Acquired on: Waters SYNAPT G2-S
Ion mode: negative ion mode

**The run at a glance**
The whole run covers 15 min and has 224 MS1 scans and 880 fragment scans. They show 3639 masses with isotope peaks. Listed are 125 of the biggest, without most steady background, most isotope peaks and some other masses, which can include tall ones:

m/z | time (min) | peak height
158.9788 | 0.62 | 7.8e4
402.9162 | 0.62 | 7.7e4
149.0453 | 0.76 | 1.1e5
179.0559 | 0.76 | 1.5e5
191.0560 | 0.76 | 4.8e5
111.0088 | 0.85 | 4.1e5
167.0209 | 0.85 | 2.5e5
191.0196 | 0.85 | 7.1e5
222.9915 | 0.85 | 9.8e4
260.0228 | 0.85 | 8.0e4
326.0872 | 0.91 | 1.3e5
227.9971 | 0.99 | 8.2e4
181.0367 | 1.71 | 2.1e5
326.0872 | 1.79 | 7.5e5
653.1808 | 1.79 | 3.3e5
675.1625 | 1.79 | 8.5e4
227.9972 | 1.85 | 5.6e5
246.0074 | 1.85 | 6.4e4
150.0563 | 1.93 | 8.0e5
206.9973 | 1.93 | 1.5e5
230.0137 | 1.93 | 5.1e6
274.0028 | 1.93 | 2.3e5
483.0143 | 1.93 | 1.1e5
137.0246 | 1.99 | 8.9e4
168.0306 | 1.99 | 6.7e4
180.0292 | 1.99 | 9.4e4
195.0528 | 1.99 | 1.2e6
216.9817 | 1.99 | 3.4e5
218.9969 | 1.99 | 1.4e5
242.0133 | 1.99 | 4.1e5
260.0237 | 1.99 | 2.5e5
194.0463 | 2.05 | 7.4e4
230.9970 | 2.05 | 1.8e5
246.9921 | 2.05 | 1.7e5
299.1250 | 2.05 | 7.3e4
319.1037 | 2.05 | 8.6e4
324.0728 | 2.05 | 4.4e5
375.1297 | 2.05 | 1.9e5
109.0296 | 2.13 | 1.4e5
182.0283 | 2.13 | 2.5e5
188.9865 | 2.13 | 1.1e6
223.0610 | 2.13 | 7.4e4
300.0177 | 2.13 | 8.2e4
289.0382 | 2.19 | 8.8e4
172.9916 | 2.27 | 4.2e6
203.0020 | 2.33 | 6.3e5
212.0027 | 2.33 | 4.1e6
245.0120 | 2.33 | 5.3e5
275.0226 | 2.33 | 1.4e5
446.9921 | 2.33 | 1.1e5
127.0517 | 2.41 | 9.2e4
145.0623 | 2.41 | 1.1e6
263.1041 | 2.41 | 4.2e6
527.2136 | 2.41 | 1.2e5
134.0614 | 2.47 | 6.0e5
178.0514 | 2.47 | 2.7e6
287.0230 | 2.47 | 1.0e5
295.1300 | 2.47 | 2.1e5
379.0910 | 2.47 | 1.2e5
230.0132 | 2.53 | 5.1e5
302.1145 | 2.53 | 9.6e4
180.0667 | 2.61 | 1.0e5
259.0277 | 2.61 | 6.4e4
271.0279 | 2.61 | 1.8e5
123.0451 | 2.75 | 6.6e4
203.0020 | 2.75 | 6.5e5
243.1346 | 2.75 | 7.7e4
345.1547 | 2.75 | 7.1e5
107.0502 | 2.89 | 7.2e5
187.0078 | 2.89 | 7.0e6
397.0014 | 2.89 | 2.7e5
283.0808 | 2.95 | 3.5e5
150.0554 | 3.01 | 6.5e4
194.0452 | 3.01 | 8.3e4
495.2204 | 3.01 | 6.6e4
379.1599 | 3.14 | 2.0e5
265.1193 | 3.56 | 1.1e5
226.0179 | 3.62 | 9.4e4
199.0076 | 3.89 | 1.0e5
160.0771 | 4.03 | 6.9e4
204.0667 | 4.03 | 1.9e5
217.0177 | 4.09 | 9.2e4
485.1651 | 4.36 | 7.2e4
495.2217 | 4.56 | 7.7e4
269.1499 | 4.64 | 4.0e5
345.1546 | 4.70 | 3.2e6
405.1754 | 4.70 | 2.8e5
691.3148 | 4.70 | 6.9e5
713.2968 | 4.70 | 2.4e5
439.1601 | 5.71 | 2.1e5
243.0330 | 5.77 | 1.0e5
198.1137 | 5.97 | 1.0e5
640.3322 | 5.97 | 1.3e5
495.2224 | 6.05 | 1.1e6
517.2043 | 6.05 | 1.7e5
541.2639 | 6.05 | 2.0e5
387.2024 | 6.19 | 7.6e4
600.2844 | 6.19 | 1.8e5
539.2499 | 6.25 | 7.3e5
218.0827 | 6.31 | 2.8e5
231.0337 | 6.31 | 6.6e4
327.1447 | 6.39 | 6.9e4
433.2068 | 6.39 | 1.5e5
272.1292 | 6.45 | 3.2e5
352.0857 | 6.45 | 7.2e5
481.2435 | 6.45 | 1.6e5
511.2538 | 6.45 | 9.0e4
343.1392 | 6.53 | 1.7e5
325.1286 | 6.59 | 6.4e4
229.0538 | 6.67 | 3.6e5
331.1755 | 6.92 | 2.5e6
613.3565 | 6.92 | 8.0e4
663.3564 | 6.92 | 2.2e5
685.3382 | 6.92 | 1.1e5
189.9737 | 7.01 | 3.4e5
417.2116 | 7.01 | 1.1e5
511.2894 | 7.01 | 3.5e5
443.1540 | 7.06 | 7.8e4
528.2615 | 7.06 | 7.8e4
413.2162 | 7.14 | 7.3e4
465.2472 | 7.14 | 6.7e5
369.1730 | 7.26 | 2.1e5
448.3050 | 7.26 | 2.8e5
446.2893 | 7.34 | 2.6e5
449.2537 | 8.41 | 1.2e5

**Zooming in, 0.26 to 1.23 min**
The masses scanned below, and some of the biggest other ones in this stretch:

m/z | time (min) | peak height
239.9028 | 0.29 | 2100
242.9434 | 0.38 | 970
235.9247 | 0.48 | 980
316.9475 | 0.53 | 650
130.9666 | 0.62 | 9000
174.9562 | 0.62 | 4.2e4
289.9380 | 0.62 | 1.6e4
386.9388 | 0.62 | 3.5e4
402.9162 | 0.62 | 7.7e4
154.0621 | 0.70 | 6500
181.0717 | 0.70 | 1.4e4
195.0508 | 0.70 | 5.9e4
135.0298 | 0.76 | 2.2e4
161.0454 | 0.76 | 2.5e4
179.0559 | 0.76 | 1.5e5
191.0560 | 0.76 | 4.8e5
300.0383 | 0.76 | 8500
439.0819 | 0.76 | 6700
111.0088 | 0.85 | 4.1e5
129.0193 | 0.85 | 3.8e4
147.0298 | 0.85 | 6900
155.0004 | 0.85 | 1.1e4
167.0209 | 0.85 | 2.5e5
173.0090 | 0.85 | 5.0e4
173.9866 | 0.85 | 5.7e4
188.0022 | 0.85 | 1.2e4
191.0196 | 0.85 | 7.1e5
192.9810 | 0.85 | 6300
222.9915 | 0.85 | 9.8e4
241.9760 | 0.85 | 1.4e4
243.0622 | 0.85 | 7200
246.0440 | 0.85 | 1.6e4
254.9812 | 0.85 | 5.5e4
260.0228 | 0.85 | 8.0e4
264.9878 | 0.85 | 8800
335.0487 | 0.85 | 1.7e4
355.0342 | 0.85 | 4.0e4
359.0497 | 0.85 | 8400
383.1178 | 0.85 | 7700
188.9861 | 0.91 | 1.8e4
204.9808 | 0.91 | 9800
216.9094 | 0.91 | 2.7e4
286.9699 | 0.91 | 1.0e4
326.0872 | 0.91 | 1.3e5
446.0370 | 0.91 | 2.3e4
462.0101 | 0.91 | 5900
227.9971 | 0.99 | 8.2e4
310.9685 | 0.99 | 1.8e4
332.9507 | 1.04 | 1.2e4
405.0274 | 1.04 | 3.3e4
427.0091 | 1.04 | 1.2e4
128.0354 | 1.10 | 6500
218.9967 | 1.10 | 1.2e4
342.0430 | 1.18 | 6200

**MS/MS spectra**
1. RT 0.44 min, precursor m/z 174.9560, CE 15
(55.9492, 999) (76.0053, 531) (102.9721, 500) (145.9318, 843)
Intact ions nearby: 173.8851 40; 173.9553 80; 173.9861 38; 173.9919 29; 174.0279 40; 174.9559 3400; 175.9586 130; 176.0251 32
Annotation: Likely inorganic or metal-containing ion. A better scan would help confirm this.

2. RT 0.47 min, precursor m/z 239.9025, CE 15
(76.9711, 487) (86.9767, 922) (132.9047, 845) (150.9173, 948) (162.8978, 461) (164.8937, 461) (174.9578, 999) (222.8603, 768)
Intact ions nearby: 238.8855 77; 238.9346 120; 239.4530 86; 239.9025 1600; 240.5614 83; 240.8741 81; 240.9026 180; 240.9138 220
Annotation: Likely inorganic or metal-containing ion. A better scan would help confirm this.

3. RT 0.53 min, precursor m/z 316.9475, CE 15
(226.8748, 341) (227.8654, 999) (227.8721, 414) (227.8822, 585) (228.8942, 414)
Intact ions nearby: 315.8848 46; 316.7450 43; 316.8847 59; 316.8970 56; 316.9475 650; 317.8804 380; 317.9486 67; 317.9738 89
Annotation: Likely inorganic or metal-containing ion. A better scan would help confirm this.

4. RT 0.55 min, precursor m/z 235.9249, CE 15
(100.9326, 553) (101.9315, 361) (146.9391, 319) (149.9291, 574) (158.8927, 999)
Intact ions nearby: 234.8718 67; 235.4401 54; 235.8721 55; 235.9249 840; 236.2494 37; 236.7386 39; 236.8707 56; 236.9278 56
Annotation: Likely inorganic or metal-containing ion. A better scan would help confirm this.

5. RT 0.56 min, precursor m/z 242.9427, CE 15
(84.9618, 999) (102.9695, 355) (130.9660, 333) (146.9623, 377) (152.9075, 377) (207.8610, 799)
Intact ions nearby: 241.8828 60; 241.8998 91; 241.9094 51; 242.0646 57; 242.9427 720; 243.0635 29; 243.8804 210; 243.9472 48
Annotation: Likely inorganic or metal-containing ion. A better scan would help confirm this.

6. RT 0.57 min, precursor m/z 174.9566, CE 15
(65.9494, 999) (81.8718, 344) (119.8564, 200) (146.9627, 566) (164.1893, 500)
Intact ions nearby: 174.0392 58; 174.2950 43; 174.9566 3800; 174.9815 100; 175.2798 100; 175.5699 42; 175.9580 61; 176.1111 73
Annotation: Likely inorganic or metal-containing ion. A better scan would help confirm this.

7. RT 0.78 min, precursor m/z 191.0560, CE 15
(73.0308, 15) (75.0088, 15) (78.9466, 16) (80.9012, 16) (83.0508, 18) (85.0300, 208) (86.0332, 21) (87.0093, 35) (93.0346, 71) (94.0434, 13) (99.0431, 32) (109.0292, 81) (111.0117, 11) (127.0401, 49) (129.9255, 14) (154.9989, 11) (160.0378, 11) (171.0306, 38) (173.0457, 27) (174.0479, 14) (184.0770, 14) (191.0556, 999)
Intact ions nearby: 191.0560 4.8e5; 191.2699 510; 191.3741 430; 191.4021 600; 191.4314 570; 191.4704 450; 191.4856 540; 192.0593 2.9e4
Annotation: C7H12O6, [M-H]-: Quinic acid or an isomer (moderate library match). O=C(O)C1(O)CC(O)C(O)C(O)C1. Belongs to Organooxygen compounds.
Annotated peaks:
- 73.0308 C3H5O2-
- 83.0508 C5H7O-
- 85.0300 C4H5O2-
- 87.0093 C3H3O3-
- 93.0346 C6H5O-
- 109.0292 C6H5O2-
- 127.0401 C6H7O3-
- 173.0457 C7H9O5-
- 191.0556 precursor

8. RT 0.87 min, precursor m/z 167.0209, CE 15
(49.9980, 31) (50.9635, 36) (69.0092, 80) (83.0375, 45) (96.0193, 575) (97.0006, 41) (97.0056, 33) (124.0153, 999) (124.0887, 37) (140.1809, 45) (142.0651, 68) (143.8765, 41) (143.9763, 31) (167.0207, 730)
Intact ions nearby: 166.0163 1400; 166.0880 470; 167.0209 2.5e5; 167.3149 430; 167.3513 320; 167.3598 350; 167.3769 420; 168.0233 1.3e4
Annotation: Likely Uric acid, O=c1[nH]c(=O)c2[nH]c(O)nc2[nH]1 (C5H4N4O3, [M-H]-). Likely class: Imidazopyrimidines.
Annotated peaks:
- 69.0092 C2HN2O-
- 96.0193 C3H2N3O-
- 124.0153 C4H2N3O2-
- 167.0207 precursor
Possible structures for C5H4N4O3 [M-H]- (probability):
- Uric acid, O=c1[nH]c(=O)c2[nH]c(O)nc2[nH]1: 71%
- something else: 29%

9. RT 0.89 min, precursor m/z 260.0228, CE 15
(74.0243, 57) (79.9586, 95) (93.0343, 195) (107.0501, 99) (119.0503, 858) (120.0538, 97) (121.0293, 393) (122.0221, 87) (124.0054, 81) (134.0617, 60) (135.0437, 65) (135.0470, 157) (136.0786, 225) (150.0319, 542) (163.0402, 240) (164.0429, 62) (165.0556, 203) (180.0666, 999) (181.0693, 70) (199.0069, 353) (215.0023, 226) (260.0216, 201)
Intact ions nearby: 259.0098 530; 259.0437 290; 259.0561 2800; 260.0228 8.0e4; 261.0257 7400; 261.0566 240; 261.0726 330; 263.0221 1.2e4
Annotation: Composition C9H10NO6S-; not identified further. Likely class: Carboxylic acids and derivatives.
Annotated peaks:
- 74.0243 C2H4NO2-
- 93.0343 C6H5O-
- 107.0501 C7H7O-
- 119.0503 C8H7O-
- 121.0293 C7H5O2-
- 134.0617 C8H8NO-
- 163.0402 C9H7O3-
- 165.0556 C9H9O3-
- 180.0666 C9H10NO3-
- 199.0069 C8H7O4S-
- 215.0023 C8H7O5S-
- 260.0216 precursor

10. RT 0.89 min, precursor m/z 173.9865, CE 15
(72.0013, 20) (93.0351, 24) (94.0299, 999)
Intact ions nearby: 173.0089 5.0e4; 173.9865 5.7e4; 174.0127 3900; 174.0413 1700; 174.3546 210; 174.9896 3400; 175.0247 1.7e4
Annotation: C5H4NO4S-; most likely C5H5NO4S as [M-H]-. No structure assigned.
Annotated peaks:
- 94.0299 C5H4NO-

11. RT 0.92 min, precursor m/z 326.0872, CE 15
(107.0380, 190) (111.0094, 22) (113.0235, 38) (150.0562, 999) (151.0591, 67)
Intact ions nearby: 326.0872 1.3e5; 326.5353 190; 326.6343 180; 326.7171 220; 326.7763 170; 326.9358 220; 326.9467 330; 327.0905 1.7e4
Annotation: C14H16NO8-; most likely C14H17NO8 as [M-H]-. No structure assigned.
Annotated peaks:
- 150.0562 C8H8NO2-

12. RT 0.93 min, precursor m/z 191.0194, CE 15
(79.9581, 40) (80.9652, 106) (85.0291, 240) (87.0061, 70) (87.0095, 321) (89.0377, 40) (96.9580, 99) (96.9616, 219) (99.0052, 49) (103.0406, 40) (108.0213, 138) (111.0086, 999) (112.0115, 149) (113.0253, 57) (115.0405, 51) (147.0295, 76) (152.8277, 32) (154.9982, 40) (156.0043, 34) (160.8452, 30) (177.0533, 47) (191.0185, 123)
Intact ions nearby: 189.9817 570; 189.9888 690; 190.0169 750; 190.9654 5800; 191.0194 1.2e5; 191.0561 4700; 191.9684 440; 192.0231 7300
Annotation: Tentatively Citric acid, O=C(O)CC(O)(CC(=O)O)C(=O)O or a related isomer (C6H8O7, [M-H]-).
Annotated peaks:
- 85.0291 C4H5O2-
- 87.0095 C3H3O3-
- 103.0406 C4H7O3-
- 111.0086 C5H3O3-
- 113.0253 C5H5O3-
- 147.0295 C5H7O5-
- 191.0185 precursor
Possible structures for C6H8O7 [M-H]- (probability):
- Citric acid, O=C(O)CC(O)(CC(=O)O)C(=O)O: 44%
- 2-(dioxiran-3-ylmethyl)-2-hydroxybutanedioic acid, O=C(O)CC(O)(CC1OO1)C(=O)O: 5%
- 4,5-dehydro-glucuronic acid, O=C(O)C1=C(O)C(O)C(O)C(O)O1: 4%
- something else: 47%

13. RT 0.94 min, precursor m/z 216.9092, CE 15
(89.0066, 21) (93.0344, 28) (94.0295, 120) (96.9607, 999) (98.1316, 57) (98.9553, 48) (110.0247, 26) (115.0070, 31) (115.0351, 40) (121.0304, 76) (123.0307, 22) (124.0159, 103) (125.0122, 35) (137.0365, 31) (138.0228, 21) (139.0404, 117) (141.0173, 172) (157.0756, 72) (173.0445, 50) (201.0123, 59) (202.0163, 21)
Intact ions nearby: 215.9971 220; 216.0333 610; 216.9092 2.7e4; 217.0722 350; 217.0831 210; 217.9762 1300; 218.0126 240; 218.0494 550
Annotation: Likely inorganic or metal-containing ion. A better scan would help confirm this.

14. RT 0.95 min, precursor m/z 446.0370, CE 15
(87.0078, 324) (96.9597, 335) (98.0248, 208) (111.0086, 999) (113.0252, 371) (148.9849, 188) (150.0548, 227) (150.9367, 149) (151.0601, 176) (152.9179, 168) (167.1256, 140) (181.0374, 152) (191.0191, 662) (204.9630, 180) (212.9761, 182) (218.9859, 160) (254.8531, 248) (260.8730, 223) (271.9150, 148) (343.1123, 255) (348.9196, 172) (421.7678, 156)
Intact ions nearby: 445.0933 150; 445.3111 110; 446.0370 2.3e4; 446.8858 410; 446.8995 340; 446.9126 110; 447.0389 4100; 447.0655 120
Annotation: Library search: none. Formula: undetermined.

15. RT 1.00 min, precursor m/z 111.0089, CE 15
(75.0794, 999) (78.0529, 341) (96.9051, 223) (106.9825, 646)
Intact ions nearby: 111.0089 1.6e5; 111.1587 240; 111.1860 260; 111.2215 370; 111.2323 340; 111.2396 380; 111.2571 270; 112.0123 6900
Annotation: Comes out with scan 12, whose fragments include this mass, so it may be a piece broken off in the ion source. From this scan alone: Tentative composition C5H3O3-. Much of the strong signal is not assigned to this ion.

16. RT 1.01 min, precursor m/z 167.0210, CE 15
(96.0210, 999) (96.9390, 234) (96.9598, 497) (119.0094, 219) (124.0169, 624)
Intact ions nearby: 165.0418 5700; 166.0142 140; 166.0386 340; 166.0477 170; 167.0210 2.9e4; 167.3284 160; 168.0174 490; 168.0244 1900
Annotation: Tentatively Uric acid, O=c1[nH]c(=O)c2[nH]c(O)nc2[nH]1 or a related isomer (C5H4N4O3, [M-H]-). Much of the strong signal is not assigned to this ion.

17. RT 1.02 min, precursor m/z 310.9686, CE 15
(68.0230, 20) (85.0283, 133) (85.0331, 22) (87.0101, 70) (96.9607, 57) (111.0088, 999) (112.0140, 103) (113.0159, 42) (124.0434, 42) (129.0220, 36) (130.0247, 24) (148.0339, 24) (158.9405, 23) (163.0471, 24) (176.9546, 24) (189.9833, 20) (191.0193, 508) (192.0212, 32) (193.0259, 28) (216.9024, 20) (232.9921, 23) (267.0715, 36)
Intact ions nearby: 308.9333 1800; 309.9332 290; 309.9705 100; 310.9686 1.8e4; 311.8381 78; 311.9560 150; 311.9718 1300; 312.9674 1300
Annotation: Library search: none. Formula: undetermined.

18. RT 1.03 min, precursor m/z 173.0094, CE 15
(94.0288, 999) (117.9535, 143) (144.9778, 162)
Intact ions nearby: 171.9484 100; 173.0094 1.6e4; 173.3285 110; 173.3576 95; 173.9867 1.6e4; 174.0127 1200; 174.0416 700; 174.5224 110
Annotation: Tentative composition C6H5O6-. A better scan would help confirm this. Much of the strong signal is not assigned to this ion.

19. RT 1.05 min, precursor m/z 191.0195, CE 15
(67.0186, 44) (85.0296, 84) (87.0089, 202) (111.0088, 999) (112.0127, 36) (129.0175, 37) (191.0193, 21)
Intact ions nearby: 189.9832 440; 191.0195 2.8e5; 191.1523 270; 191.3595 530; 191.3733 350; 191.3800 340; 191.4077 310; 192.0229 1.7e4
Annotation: [M-H]-, C6H8O7, OC(=O)CC(O)(CC(=O)O)C(=O)O, Citric acid [level 2]. Class: Organic acids and derivatives > Carboxylic acids and derivatives.
Annotated peaks:
- 85.0296 C4H5O2-
- 87.0089 C3H3O3-
- 111.0088 C5H3O3-
- 191.0193 precursor

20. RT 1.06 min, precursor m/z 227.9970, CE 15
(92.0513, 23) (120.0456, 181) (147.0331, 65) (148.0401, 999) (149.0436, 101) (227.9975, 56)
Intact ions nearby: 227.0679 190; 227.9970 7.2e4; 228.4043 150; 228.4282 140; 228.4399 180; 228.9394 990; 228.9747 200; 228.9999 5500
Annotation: C8H6NO5S-; most likely C8H7NO5S as [M-H]-. No structure assigned.
Annotated peaks:
- 120.0456 C7H6NO-
- 148.0401 C8H6NO2-
- 227.9975 precursor
Possible structures for C8H7NO5S [M-H]- (probability):
- (2-oxo-1,3-dihydroindol-5-yl) hydrogen sulfate, O=C1Cc2cc(OS(=O)(=O)O)ccc2N1: 22%
- (5-hydroxy-1H-indol-6-yl) hydrogen sulfate, O=S(=O)(O)Oc1cc2[nH]ccc2cc1O: 7%
- O=C1Cc2ccc(OS(=O)(=O)O)cc2N1 (in silico): 4%
- something else: 67%

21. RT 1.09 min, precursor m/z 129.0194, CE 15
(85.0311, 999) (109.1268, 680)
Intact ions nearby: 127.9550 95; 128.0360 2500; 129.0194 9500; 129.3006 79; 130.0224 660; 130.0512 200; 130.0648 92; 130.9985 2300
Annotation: Composition C5H5O4-; not identified further. A better scan would help confirm this.

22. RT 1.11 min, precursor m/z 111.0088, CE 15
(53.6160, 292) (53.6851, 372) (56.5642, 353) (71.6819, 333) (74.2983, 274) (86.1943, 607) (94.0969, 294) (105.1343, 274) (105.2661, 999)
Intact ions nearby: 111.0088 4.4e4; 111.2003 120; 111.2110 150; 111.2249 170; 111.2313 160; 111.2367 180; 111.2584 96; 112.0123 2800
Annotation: Comes out with scan 19, whose fragments include this mass, so it may be a piece formed before the scan. Going by this scan only: Composition C5H3O3-; not identified further. A better scan would help confirm this. Much of the strong signal is not assigned to this ion.

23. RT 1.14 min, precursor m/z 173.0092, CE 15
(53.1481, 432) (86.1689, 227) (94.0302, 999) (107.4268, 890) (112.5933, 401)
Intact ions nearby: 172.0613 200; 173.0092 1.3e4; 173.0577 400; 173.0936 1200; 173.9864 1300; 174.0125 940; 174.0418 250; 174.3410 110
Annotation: Tentative composition C6H5O6-. A better scan would help confirm this. Much of the strong signal is not assigned to this ion.

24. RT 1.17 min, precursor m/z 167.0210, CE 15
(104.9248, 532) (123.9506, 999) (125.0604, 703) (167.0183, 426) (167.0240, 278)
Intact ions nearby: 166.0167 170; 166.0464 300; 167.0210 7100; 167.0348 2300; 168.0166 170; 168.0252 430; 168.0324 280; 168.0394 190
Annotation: Composition C5H3N4O3-; not identified further. A better scan would help confirm this. Much of the strong signal is not assigned to this ion.

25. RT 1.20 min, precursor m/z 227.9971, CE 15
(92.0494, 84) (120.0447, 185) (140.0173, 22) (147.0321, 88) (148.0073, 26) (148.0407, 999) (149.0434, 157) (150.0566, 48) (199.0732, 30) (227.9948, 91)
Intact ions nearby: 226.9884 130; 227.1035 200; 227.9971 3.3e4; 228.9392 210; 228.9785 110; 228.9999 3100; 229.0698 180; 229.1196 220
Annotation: C8H6NO5S-; most likely C8H7NO5S as [M-H]-. No structure assigned.
Annotated peaks:
- 92.0494 C6H6N-
- 120.0447 C7H6NO-
- 148.0407 C8H6NO2-
- 227.9948 precursor
Possible structures for C8H7NO5S [M-H]- (probability):
- (2-oxo-1,3-dihydroindol-5-yl) hydrogen sulfate, O=C1Cc2cc(OS(=O)(=O)O)ccc2N1: 22%
- (5-hydroxy-1H-indol-6-yl) hydrogen sulfate, O=S(=O)(O)Oc1cc2[nH]ccc2cc1O: 7%
- O=C1Cc2ccc(OS(=O)(=O)O)cc2N1 (in silico): 4%
- something else: 67%

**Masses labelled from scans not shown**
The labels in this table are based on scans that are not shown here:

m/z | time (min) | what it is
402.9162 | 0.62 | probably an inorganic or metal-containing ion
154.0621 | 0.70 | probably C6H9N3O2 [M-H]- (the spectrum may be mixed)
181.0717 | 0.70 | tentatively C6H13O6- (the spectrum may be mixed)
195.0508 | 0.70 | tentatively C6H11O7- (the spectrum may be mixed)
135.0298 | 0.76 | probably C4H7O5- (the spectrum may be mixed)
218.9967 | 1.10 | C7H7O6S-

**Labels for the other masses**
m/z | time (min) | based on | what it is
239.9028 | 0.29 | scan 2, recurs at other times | probably an inorganic or metal-containing ion (perhaps background, or a peak's tail)
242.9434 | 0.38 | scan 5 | probably an inorganic or metal-containing ion
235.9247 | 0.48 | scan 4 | probably an inorganic or metal-containing ion
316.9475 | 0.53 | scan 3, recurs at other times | probably an inorganic or metal-containing ion (perhaps background, or a peak's tail)
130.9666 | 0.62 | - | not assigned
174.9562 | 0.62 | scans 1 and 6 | probably an inorganic or metal-containing ion
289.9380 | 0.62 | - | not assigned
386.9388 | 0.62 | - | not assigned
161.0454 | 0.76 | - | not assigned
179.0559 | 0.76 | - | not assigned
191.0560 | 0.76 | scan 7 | tentatively Quinic acid or an isomer, C7H12O6 [M-H]-
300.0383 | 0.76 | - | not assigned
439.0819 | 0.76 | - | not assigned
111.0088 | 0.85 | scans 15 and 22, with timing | C5H3O3-, probably an in-source fragment of the molecule that gives 191.0196 (putatively Citric acid)
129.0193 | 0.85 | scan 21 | probably C5H5O4-
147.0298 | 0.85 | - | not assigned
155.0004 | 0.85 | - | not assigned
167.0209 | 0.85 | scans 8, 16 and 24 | likely Uric acid, C5H4N4O3 [M-H]-
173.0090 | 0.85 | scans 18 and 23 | tentatively C6H5O6- (the spectrum may be mixed)
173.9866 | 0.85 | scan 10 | probably C5H5NO4S [M-H]-
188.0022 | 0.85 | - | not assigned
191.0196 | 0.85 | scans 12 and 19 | putatively Citric acid, C6H8O7 [M-H]-
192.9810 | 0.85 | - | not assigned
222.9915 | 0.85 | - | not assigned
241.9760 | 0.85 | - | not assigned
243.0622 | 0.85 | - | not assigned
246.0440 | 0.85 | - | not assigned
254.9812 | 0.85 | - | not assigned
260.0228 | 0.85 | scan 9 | C9H10NO6S-
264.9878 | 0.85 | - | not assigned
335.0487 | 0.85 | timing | probably [2M-H]- of the molecule that gives 167.0209 (likely Uric acid)
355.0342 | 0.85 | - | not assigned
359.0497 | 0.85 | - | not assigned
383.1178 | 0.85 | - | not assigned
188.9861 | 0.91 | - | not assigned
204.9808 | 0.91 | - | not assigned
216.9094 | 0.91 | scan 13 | probably an inorganic or metal-containing ion
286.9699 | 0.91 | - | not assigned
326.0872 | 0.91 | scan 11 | probably C14H17NO8 [M-H]-
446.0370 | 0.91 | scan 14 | not assigned
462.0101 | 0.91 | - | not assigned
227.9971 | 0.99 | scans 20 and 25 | probably C8H7NO5S [M-H]-
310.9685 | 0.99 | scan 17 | not assigned
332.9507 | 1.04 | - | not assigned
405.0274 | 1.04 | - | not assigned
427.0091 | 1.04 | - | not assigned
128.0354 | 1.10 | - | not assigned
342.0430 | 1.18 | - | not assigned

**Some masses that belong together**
- At 0.85 min, 2 masses probably come from one molecule, putatively Citric acid (C6H8O7): 191.0196 [M-H]- and 111.0088 fragment.
- At 0.85 min, 2 masses probably come from one molecule, likely Uric acid (C5H4N4O3): 167.0209 [M-H]- and 335.0487 [2M-H]-.